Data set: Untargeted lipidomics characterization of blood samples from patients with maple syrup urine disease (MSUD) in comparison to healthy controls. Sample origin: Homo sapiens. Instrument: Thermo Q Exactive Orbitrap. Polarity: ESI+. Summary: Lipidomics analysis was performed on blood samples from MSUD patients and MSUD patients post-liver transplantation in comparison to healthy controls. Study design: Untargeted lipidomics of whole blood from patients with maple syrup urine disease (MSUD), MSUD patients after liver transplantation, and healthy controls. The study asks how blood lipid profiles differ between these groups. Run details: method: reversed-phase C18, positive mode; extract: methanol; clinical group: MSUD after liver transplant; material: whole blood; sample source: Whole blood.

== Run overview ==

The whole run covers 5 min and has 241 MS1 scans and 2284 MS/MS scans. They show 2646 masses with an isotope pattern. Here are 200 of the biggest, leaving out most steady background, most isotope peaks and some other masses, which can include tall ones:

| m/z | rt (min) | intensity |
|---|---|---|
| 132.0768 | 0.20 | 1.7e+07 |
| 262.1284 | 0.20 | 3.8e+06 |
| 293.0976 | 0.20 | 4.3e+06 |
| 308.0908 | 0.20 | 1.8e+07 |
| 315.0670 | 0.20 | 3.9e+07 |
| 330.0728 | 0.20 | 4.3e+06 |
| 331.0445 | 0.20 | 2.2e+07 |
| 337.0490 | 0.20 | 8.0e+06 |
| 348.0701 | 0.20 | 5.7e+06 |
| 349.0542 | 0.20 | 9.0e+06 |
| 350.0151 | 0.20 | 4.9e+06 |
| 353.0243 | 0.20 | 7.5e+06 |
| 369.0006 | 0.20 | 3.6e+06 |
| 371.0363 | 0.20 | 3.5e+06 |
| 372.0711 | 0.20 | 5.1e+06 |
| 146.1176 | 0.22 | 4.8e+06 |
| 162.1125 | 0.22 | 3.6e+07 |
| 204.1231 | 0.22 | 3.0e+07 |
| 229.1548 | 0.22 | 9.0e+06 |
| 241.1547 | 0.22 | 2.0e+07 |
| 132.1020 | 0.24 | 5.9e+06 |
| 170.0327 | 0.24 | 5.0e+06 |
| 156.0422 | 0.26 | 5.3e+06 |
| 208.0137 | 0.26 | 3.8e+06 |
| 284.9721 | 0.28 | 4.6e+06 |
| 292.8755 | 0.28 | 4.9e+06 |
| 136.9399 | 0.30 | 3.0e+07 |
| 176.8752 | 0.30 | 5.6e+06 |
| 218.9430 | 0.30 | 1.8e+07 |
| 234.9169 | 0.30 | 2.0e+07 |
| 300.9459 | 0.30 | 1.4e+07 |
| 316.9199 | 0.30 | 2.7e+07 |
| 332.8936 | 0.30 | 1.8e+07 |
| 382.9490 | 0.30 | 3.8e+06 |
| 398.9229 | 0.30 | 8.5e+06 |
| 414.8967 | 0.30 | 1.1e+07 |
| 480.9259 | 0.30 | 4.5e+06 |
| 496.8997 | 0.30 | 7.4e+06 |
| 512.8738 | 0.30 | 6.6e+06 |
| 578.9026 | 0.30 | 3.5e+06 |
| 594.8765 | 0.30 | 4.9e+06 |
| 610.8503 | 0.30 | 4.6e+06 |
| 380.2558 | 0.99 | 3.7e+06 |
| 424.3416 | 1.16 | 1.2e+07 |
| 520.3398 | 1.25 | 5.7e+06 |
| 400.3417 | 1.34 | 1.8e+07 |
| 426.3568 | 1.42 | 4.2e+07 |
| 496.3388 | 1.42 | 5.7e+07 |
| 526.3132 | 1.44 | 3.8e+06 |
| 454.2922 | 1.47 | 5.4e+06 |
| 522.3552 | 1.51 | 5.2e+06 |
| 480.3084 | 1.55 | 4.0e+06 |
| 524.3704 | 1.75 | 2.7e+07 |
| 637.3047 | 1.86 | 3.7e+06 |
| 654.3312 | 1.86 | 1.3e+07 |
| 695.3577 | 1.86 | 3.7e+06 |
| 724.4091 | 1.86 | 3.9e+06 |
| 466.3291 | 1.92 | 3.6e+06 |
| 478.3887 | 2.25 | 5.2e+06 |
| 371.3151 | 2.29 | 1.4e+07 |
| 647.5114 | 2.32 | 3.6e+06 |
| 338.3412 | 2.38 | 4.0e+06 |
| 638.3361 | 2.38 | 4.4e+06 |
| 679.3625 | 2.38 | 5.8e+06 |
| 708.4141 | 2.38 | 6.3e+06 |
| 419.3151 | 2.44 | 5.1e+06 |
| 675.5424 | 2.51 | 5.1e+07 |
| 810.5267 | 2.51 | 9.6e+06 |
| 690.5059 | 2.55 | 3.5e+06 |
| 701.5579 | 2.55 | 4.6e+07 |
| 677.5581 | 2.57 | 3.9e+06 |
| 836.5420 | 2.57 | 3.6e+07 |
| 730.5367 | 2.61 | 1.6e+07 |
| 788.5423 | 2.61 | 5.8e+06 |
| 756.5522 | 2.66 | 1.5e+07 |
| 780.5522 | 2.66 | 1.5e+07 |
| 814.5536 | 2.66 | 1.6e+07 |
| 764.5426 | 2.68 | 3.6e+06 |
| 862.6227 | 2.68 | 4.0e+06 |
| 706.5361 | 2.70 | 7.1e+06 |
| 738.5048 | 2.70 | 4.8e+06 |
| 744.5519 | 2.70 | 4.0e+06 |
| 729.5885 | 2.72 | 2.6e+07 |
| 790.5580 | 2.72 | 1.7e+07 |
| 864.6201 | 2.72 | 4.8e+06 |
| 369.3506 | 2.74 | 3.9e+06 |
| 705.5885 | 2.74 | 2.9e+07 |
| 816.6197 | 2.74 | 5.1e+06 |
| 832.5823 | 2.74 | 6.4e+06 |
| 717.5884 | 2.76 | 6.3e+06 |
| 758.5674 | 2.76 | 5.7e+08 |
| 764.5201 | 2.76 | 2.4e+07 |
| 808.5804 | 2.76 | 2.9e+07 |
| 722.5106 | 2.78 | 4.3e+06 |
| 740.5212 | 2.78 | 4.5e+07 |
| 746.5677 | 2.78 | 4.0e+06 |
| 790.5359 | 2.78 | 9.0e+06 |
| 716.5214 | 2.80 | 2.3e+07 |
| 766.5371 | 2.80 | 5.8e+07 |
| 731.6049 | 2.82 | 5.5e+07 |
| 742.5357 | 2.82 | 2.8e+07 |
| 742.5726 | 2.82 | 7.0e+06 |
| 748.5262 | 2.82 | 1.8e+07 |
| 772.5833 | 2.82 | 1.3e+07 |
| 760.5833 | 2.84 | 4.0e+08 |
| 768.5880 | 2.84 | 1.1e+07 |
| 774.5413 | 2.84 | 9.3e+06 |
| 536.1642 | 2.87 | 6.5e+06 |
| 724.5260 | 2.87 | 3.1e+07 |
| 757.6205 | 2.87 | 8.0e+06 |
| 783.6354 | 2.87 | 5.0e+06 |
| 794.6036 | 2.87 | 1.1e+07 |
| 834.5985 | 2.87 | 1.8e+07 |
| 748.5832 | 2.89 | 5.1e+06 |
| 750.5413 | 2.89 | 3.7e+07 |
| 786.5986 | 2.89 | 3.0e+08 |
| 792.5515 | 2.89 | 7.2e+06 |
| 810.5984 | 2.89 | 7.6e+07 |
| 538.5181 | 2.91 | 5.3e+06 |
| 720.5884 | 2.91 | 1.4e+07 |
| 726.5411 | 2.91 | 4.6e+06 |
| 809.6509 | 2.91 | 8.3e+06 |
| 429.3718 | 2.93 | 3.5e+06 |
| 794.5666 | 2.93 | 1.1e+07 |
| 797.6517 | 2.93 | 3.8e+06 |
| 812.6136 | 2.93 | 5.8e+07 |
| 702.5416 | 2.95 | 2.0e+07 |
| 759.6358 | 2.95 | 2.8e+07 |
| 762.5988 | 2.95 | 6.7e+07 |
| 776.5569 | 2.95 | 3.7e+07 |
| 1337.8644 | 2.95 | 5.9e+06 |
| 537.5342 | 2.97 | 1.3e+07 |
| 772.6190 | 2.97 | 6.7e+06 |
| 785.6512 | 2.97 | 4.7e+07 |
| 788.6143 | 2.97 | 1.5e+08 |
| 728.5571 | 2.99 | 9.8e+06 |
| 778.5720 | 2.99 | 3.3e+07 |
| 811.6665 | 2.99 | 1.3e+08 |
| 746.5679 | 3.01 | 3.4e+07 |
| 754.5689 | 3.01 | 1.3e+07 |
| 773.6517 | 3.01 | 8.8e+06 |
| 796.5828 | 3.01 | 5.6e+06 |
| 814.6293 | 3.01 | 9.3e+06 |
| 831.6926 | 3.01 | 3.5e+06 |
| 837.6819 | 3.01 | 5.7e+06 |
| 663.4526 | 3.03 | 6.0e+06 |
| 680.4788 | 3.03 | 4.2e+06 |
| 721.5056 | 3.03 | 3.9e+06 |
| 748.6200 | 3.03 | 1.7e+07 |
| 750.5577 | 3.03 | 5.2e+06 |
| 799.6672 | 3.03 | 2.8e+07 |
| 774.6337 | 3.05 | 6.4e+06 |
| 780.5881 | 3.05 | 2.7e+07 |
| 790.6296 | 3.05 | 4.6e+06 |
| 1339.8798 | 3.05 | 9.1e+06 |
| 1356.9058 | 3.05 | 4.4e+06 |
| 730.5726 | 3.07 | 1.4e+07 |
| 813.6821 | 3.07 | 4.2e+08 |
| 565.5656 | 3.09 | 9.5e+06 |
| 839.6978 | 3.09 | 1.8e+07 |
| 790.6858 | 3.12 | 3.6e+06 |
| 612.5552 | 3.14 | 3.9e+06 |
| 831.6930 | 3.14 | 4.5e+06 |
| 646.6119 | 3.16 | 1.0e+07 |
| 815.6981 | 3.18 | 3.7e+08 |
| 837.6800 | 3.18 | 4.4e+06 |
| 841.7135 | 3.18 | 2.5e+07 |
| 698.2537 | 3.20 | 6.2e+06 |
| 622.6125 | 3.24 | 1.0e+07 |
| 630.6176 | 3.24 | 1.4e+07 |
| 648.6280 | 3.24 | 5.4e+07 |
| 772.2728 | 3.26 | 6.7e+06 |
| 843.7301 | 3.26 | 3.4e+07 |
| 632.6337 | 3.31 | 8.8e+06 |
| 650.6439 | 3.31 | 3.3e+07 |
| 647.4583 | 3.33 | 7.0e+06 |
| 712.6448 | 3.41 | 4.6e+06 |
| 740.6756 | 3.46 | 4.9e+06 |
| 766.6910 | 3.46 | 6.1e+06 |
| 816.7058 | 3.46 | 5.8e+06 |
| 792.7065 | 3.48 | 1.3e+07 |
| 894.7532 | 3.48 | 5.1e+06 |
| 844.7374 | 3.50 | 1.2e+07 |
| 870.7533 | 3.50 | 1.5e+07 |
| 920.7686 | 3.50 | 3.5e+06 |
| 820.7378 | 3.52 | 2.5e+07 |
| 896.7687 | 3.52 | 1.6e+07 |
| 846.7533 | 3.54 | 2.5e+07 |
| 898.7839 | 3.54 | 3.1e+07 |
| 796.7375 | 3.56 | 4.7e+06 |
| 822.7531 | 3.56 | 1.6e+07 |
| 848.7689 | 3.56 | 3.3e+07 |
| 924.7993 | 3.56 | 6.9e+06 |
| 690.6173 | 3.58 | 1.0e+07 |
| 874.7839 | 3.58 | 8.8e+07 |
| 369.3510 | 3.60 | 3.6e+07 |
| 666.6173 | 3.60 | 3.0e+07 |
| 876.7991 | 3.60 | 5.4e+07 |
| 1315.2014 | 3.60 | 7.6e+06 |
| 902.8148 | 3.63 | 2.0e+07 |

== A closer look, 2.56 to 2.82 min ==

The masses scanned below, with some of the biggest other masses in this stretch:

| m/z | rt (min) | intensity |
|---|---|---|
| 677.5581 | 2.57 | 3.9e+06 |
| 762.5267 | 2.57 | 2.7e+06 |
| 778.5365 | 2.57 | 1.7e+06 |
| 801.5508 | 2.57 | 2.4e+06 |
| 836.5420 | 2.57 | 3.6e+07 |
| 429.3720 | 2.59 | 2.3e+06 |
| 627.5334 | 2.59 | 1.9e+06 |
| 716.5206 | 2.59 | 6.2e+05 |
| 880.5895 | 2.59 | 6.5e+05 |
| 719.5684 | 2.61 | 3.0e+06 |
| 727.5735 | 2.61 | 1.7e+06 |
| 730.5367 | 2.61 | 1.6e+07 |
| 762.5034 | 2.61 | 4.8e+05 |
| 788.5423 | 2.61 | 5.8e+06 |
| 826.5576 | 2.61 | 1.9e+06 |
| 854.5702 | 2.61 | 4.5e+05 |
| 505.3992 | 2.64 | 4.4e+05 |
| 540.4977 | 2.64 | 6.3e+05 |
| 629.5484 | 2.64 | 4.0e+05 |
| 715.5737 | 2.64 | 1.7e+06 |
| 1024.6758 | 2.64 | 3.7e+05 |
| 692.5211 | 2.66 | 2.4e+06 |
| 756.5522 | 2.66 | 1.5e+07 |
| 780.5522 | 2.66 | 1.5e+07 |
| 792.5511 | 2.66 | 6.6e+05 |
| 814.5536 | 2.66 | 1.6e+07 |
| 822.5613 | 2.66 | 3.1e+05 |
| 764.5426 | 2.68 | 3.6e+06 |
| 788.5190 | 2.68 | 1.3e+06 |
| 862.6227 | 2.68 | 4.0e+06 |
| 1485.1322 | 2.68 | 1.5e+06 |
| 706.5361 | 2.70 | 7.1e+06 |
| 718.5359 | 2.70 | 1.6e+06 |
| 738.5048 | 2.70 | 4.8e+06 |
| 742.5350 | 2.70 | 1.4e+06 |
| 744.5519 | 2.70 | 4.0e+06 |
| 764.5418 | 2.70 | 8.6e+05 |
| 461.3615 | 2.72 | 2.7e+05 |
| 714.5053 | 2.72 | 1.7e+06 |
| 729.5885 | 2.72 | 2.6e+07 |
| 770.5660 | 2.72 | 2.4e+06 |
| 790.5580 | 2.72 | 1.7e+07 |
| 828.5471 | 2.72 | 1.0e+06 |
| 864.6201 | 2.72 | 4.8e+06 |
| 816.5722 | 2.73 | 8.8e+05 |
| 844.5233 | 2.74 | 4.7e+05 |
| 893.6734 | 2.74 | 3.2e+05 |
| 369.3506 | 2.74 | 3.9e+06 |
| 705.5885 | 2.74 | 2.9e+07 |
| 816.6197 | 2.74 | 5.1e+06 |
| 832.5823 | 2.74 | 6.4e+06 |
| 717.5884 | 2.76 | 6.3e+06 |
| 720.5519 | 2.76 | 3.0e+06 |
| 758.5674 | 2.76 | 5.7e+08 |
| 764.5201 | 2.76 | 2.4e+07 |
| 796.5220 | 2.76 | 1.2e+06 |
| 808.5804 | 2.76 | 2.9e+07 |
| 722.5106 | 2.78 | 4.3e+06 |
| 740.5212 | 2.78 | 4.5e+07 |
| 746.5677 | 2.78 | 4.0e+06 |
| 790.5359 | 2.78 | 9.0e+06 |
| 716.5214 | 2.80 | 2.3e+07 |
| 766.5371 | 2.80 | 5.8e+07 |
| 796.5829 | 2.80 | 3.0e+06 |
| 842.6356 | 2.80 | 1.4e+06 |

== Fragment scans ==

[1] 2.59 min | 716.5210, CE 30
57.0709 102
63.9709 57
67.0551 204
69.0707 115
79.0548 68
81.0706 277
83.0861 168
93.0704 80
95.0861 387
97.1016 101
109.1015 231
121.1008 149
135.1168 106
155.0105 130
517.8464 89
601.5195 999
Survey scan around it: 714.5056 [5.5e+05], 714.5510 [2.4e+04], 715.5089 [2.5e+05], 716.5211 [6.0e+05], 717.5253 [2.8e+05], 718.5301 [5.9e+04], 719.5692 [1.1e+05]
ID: The ion is C39H75NO8P+. (p = 0.97). Class: Glycerophospholipids.
Peaks:
m/z 155.0105 C3H8O5P+
m/z 135.1168 C10H15+
m/z 121.1008 C9H13+
m/z 109.1015 C8H13+
m/z 97.1016 C7H13+
m/z 95.0861 C7H11+
m/z 93.0704 C7H9+
m/z 83.0861 C6H11+
m/z 81.0706 C6H9+
m/z 79.0548 C6H7+
m/z 69.0707 C5H9+
m/z 67.0551 C5H7+
m/z 57.0709 C4H9+

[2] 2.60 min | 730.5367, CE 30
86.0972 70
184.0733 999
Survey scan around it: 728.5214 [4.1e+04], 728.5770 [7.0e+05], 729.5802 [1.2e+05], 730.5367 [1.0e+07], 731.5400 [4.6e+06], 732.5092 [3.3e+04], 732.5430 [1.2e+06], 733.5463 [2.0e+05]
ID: The ion is C40H77NO8P+. (p = 1.00). Class: Glycerophospholipids.
Peaks:
m/z 184.0733 C5H15NO4P+
m/z 86.0972 C5H12N+

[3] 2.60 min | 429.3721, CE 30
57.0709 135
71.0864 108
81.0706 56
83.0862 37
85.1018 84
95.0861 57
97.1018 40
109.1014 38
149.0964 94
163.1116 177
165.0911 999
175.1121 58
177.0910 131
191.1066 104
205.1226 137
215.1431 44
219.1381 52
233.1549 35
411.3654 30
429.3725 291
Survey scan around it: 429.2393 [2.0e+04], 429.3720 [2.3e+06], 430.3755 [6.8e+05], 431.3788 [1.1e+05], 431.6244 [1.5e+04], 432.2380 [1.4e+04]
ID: The ion is C29H49O2+. (p = 0.99).
Peaks:
m/z 429.3725 C29H49O2+ (precursor)
m/z 219.1381 C14H19O2+
m/z 215.1431 C15H19O+
m/z 205.1226 C13H17O2+
m/z 191.1066 C12H15O2+
m/z 177.0910 C11H13O2+
m/z 175.1121 C12H15O+
m/z 165.0911 C10H13O2+
m/z 163.1116 C11H15O+
m/z 149.0964 C10H13O+
m/z 97.1018 C7H13+
m/z 95.0861 C7H11+
m/z 85.1018 C6H13+
m/z 81.0706 C6H9+
m/z 71.0864 C5H11+
m/z 57.0709 C4H9+

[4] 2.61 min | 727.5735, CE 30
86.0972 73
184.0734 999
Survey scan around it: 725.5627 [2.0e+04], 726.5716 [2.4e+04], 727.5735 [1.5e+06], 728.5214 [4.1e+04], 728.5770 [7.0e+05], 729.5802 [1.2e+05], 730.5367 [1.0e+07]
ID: Lipid: SM 36:3;O2 (C41H79N2O6P, [M+H]+). Only the total of carbons and double bonds is known.
Peaks:
m/z 184.0734 C5H15NO4P+
m/z 86.0972 C5H12N+

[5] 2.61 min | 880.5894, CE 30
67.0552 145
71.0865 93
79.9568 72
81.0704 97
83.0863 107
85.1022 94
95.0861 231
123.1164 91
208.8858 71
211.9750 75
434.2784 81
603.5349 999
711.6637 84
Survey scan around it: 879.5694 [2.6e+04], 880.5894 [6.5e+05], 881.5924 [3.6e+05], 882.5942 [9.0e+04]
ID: Lipid: PI 36:2 (C45H83O13P, [M+NH4]+).
Peaks:
m/z 603.5349 C39H71O4+
m/z 434.2784 C21H40NO8+
m/z 123.1164 C9H15+
m/z 95.0861 C7H11+
m/z 85.1022 C6H13+
m/z 83.0863 C6H11+
m/z 81.0704 C6H9+
m/z 71.0865 C5H11+
m/z 67.0552 C5H7+

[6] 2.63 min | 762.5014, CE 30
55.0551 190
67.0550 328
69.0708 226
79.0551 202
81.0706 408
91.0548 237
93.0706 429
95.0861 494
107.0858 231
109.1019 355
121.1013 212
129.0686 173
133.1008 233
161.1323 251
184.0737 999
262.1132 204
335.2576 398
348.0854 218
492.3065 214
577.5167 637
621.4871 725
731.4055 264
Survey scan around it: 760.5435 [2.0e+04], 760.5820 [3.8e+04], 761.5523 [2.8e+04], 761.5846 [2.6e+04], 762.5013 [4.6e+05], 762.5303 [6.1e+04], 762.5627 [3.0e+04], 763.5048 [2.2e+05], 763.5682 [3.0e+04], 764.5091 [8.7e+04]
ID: Tentative composition C41H74NNaO8P+. (p = 0.84). Class: Glycerophospholipids. Another ion of the same compound would help confirm this.
Peaks:
m/z 621.4871 C39H66NaO4+ (loss of C2H8NO4P)
m/z 492.3065 C22H48NNaO7P+
m/z 335.2576 C19H36NaO3+
m/z 161.1323 C12H17+
m/z 121.1013 C9H13+
m/z 109.1019 C8H13+
m/z 107.0858 C8H11+
m/z 95.0861 C7H11+
m/z 93.0706 C7H9+
m/z 91.0548 C7H7+
m/z 81.0706 C6H9+
m/z 79.0551 C6H7+
m/z 69.0708 C5H9+
m/z 67.0550 C5H7+
m/z 55.0551 C4H7+

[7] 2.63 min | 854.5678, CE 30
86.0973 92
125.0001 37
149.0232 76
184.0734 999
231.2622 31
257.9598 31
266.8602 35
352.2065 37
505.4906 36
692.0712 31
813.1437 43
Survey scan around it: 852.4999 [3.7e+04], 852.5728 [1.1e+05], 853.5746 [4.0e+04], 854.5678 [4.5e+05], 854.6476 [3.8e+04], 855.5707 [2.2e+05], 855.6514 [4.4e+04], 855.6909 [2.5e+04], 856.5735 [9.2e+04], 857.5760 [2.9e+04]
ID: Level 3: PC 42:10 | C50H80NO8P | [M+H]+.
Peaks:
m/z 184.0734 C5H15NO4P+
m/z 149.0232 C8H5O3+
m/z 86.0973 C5H12N+

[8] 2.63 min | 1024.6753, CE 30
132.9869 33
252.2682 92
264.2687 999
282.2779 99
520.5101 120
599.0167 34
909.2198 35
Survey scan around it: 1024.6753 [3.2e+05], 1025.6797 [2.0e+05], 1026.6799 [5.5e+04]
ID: Tentative composition C52H98NO18+. This spectrum alone may not be enough to confirm it. (p = 0.66).
Peaks:
m/z 264.2687 C18H34N+
Structure candidates for C52H97NO18 [M+H]+, most likely first:
6% CCCCCCCCCCCCCC=CC(O)C(COC1OC(CO)C(OC2OC(CO)C(OC3OC(CO)C(O)C(O)C3O)C(O)C2O)C(O)C1O)NC(=O)CCCCCCCCCCCCCCC
5% iGb3Cer d18:1/16:0, CCCCCCCCCCCCCC=CC(O)C(COC1OC(CO)C(OC2OC(CO)C(O)C(OC3OC(CO)C(O)C(O)C3O)C2O)C(O)C1O)NC(=O)CCCCCCCCCCCCCCC
89% none of these

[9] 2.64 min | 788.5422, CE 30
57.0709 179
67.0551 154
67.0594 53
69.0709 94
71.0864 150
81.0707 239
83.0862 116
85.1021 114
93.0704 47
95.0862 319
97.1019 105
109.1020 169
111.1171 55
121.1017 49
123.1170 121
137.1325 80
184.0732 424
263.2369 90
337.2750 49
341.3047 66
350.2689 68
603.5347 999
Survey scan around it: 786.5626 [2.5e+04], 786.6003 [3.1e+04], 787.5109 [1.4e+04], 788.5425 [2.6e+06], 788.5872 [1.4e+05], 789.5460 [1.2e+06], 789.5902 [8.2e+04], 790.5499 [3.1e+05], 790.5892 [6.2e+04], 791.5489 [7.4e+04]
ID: Lipid: PS 36:2 (C42H78NO10P, [M+H]+).
Peaks:
m/z 603.5347 C39H71O4+ (loss of C3H8NO6P)
m/z 350.2689 C21H36NO3+
m/z 337.2750 C21H37O3+
m/z 263.2369 C18H31O+
m/z 137.1325 C10H17+
m/z 123.1170 C9H15+
m/z 121.1017 C9H13+
m/z 111.1171 C8H15+
m/z 109.1020 C8H13+
m/z 97.1019 C7H13+
m/z 95.0862 C7H11+
m/z 93.0704 C7H9+
m/z 85.1021 C6H13+
m/z 83.0862 C6H11+
m/z 81.0707 C6H9+
m/z 71.0864 C5H11+
m/z 69.0709 C5H9+
m/z 67.0551 C5H7+
m/z 57.0709 C4H9+

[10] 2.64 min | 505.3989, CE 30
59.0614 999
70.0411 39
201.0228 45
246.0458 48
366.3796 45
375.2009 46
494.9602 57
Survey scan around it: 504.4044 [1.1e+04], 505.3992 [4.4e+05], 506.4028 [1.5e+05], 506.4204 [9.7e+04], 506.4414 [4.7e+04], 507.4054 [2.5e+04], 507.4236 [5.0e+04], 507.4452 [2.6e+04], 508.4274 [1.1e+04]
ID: Ranked ion formulas (unconfirmed): C30H53N2O4+, score 0.38.

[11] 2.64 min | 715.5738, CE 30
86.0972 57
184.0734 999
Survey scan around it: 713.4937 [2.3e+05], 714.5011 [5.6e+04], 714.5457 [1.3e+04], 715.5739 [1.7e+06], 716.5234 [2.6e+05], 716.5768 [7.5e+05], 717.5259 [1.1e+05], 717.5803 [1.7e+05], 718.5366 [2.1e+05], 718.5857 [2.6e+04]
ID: Probably SM 35:2;O2, C40H79N2O6P, as [M+H]+. (p = 0.83).
Peaks:
m/z 184.0734 C5H15NO4P+
m/z 86.0972 C5H12N+

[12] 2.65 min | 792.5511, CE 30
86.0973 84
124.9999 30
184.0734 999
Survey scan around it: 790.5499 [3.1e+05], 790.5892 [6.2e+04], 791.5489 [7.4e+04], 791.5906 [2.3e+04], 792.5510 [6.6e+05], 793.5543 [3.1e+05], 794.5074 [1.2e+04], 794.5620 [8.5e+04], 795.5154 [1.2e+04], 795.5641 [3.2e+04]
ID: The ion is C45H79NO8P+. (p = 0.99).
Peaks:
m/z 184.0734 C5H15NO4P+
m/z 86.0973 C5H12N+

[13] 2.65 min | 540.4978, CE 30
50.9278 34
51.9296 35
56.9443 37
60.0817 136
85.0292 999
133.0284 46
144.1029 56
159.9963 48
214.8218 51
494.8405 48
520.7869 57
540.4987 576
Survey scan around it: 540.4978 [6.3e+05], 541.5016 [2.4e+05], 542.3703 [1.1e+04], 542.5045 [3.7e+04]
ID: The ion is C33H66NO4+. (p = 1.00).
Peaks:
m/z 540.4987 C33H66NO4+ (precursor)
m/z 144.1029 C7H14NO2+
m/z 85.0292 C4H5O2+
m/z 60.0817 C3H10N+

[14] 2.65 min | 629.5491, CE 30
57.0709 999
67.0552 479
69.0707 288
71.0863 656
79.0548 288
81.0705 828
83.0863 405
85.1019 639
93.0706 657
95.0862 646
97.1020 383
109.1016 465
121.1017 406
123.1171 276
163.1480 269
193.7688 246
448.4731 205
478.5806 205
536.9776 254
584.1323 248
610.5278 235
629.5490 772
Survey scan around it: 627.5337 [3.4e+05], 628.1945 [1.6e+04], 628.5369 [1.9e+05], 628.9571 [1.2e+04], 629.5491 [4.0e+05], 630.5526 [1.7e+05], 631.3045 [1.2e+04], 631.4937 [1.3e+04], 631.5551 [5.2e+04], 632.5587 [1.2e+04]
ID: No annotation.

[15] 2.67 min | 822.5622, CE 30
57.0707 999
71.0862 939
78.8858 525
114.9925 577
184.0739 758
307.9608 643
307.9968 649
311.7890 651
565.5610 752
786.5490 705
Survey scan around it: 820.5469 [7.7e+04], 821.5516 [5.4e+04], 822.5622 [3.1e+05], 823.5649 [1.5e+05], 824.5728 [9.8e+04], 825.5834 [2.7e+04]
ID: Tentative composition C46H81NO9P+. (p = 0.57).
Peaks:
m/z 786.5490 C46H77NO7P+ (loss of 2 H2O)
m/z 307.9968 C12H7NO7P+
m/z 184.0739 C5H15NO4P+
m/z 71.0862 C5H11+
m/z 57.0707 C4H9+

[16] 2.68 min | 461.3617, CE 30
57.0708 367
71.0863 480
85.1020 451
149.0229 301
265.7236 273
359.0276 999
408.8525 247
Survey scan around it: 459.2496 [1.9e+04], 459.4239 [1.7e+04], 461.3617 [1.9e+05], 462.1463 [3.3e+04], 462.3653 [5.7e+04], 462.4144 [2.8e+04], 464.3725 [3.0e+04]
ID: Tentative composition C29H49O4+.

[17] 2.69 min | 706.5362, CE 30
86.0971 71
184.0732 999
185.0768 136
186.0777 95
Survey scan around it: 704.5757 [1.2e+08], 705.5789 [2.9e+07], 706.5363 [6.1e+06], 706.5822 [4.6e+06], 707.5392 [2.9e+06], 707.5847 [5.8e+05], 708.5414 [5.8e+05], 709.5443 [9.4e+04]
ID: Lipid: PC 30:0 (C38H76NO8P, [M+H]+).
Peaks:
m/z 186.0777 C8H12NO4+
m/z 86.0971 C5H12N+

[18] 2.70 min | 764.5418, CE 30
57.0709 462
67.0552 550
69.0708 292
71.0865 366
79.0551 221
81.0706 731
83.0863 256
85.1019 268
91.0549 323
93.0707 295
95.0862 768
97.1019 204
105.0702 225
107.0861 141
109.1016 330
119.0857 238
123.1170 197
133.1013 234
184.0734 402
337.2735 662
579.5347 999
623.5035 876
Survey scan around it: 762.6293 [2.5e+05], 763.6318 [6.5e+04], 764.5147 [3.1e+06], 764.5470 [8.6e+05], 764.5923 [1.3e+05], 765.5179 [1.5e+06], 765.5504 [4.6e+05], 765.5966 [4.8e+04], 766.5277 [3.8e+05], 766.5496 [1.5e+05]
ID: Tentative composition C40H79NO10P+. (p = 0.77) The spectrum may be mixed.
Peaks:
m/z 623.5035 C34H72O7P+ (loss of C6H7NO3)
m/z 579.5347 C37H71O4+ (loss of C3H8NO6P)
m/z 184.0734 C5H15NO4P+
m/z 133.1013 C10H13+
m/z 123.1170 C9H15+
m/z 119.0857 C9H11+
m/z 109.1016 C8H13+
m/z 107.0861 C8H11+
m/z 105.0702 C8H9+
m/z 97.1019 C7H13+
m/z 95.0862 C7H11+
m/z 93.0707 C7H9+
m/z 91.0549 C7H7+
m/z 85.1019 C6H13+
m/z 83.0863 C6H11+
m/z 81.0706 C6H9+
m/z 79.0551 C6H7+
m/z 71.0865 C5H11+
m/z 69.0708 C5H9+
m/z 67.0552 C5H7+
m/z 57.0709 C4H9+

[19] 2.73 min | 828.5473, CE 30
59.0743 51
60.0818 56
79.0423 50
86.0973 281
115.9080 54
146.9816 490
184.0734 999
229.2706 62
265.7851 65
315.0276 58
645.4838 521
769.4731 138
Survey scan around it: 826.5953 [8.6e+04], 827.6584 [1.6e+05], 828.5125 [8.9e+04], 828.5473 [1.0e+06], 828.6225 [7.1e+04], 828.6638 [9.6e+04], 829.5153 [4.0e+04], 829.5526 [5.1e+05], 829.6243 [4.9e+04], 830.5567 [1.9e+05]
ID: Tentative composition C46H80NNaO8P+. (p = 0.63).
Peaks:
m/z 146.9816 C2H5NaO4P+
m/z 86.0973 C5H12N+
m/z 60.0818 C3H10N+

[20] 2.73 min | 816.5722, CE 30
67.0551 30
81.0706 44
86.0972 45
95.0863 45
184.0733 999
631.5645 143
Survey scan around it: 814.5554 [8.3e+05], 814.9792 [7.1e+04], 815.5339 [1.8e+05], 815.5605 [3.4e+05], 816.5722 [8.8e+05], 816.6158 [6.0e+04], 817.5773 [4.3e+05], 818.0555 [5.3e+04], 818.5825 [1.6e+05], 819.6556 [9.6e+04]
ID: Probably PC 36:3;O2, C44H82NO10P, as [M+H]+. (p = 0.78).
Peaks:
m/z 184.0733 C5H15NO4P+
m/z 95.0863 C7H11+
m/z 86.0972 C5H12N+
m/z 81.0706 C6H9+

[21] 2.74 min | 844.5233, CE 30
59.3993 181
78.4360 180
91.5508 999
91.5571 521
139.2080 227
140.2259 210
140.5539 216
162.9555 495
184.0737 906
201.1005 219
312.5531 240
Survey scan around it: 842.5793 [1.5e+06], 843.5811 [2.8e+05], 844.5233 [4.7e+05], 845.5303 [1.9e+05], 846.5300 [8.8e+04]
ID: The ion is C46H80KNO8P+. Another ion of the same compound would help confirm this. Much of the strong signal is not assigned to this ion.

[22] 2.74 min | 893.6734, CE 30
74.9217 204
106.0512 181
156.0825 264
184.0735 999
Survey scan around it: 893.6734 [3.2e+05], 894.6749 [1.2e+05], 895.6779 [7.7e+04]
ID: Tentative composition C51H94N2O8P+.
Peaks:
m/z 184.0735 C5H15NO4P+
m/z 156.0825 C11H10N+
m/z 106.0512 C3H8NO3+

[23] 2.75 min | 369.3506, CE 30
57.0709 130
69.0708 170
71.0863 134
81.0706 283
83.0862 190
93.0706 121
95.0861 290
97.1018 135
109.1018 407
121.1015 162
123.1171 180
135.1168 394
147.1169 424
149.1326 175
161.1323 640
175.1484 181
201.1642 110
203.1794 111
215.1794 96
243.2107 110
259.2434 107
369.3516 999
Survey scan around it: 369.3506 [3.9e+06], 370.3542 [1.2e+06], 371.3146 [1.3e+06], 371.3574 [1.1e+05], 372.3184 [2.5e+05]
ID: Tentatively 5-beta-cholestan-3-beta,6-beta-diol, CC(C)CCCC(C)C1CCC2C3CC(O)C4CC(O)CCC4(C)C3CCC12C or a related isomer (C27H48O2, [M+H-2H2O]+). (p = 0.67).
Peaks:
m/z 369.3516 C27H45+ (precursor)
m/z 259.2434 C19H31+ (loss of C8H14)
m/z 243.2107 C18H27+ (loss of C9H18)
m/z 215.1794 C16H23+ (loss of C11H22)
m/z 203.1794 C15H23+ (loss of C12H22)
m/z 201.1642 C15H21+ (loss of C12H24)
m/z 175.1484 C13H19+ (loss of C14H26)
m/z 161.1323 C12H17+
m/z 149.1326 C11H17+
m/z 147.1169 C11H15+
m/z 135.1168 C10H15+
m/z 123.1171 C9H15+
m/z 121.1015 C9H13+
m/z 109.1018 C8H13+
m/z 97.1018 C7H13+
m/z 95.0861 C7H11+
m/z 93.0706 C7H9+
m/z 83.0862 C6H11+
m/z 81.0706 C6H9+
m/z 71.0863 C5H11+
m/z 69.0708 C5H9+
m/z 57.0709 C4H9+

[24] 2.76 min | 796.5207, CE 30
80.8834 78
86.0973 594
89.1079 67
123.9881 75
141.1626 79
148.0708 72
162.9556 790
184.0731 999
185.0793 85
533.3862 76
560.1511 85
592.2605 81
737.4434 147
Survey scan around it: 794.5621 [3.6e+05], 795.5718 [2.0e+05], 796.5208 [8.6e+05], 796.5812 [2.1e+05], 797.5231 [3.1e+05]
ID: Probably PC 34:2, C42H80NO8P, as [M+K]+. Another ion of the same compound would help confirm this. (p = 0.89).
Peaks:
m/z 162.9556 C2H5KO4P+
m/z 86.0973 C5H12N+

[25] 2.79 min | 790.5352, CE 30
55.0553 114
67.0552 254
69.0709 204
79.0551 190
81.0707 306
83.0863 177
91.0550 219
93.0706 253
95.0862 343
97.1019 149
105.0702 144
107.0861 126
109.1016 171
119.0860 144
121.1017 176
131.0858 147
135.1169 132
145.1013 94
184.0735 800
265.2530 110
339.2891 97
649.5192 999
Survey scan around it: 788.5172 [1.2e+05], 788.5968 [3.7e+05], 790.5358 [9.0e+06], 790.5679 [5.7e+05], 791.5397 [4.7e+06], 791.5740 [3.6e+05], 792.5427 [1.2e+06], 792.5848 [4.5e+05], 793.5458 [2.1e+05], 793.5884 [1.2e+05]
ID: The ion is C45H77NO8P+. (p = 1.00).
Peaks:
m/z 265.2530 C18H33O+
m/z 184.0735 C5H15NO4P+
m/z 145.1013 C11H13+
m/z 135.1169 C10H15+
m/z 131.0858 C10H11+
m/z 121.1017 C9H13+
m/z 119.0860 C9H11+
m/z 109.1016 C8H13+
m/z 107.0861 C8H11+
m/z 105.0702 C8H9+
m/z 97.1019 C7H13+
m/z 95.0862 C7H11+
m/z 93.0706 C7H9+
m/z 91.0550 C7H7+
m/z 83.0863 C6H11+
m/z 81.0707 C6H9+
m/z 79.0551 C6H7+
m/z 69.0709 C5H9+
m/z 67.0552 C5H7+
m/z 55.0553 C4H7+

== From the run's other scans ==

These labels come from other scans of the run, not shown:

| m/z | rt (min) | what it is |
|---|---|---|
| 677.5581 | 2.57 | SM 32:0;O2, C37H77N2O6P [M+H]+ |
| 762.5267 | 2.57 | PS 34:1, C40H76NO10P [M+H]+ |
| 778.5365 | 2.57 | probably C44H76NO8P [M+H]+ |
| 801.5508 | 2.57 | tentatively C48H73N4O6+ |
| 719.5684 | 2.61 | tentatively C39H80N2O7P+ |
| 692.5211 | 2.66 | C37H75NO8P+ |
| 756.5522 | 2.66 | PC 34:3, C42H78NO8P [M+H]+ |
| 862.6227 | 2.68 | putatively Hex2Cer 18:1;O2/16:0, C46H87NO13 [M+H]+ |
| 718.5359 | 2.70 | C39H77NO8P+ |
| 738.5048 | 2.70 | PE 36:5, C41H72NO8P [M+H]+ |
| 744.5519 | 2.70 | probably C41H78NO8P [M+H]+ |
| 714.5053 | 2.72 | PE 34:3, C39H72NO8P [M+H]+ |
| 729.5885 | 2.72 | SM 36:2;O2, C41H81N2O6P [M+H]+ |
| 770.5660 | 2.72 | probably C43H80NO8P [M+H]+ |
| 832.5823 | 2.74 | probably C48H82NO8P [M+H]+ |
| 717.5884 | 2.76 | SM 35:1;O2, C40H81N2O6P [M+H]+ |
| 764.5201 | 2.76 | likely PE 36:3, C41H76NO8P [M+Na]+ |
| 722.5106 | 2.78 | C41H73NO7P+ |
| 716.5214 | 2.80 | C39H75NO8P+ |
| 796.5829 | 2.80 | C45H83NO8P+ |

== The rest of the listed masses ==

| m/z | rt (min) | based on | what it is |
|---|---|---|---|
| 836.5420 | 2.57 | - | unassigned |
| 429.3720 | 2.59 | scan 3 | C29H49O2+ |
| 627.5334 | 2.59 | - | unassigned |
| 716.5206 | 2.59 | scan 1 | C39H75NO8P+ |
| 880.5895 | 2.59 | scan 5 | PI 36:2, C45H83O13P [M+NH4]+ |
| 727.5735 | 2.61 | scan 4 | SM 36:3;O2, C41H79N2O6P [M+H]+ |
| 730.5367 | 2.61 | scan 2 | C40H77NO8P+ |
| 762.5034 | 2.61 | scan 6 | tentatively C41H74NNaO8P+ |
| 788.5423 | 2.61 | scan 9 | PS 36:2, C42H78NO10P [M+H]+ |
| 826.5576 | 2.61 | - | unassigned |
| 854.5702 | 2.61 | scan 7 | PC 42:10, C50H80NO8P [M+H]+ |
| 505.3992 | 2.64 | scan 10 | unassigned |
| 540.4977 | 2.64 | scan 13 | C33H66NO4+ |
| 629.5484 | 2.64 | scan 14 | unassigned |
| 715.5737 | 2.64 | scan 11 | likely SM 35:2;O2, C40H79N2O6P [M+H]+ |
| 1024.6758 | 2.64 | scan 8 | tentatively C52H98NO18+ |
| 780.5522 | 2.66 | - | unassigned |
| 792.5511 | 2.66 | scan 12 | C45H79NO8P+ |
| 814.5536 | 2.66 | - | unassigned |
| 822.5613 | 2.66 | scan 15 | tentatively C46H81NO9P+ |
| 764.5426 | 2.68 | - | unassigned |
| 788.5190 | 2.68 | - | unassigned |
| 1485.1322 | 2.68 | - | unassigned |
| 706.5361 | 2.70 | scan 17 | PC 30:0, C38H76NO8P [M+H]+ |
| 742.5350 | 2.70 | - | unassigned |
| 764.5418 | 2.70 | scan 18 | tentatively C40H79NO10P+ (the spectrum may be mixed) |
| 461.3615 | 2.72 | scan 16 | tentatively C29H49O4+ |
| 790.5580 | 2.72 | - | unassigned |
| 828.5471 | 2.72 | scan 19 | tentatively C46H80NNaO8P+ |
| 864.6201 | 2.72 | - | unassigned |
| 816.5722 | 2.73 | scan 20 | likely PC 36:3;O2, C44H82NO10P [M+H]+ |
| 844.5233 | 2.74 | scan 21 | probably C46H80KNO8P+ (the spectrum may be mixed) |
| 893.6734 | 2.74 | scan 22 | tentatively C51H94N2O8P+ |
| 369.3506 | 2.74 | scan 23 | tentatively 5-beta-cholestan-3-beta,6-beta-diol or an isomer, C27H48O2 [M+H-2H2O]+ |
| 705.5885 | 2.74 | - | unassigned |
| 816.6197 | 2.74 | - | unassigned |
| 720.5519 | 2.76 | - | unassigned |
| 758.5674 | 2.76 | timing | probably [M+H]+ of the molecule that gives 796.5220 (likely PC 34:2) |
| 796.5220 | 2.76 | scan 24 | likely PC 34:2, C42H80NO8P [M+K]+ |
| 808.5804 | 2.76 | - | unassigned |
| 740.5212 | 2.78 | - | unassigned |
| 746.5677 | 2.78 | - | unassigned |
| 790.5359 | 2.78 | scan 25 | C45H77NO8P+ |
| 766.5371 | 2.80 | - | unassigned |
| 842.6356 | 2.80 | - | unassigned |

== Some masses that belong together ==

- At 2.76 min, 2 masses probably come from one molecule, likely PC 34:2 (C42H80NO8P): 796.5220 [M+K]+ and 758.5674 [M+H]+.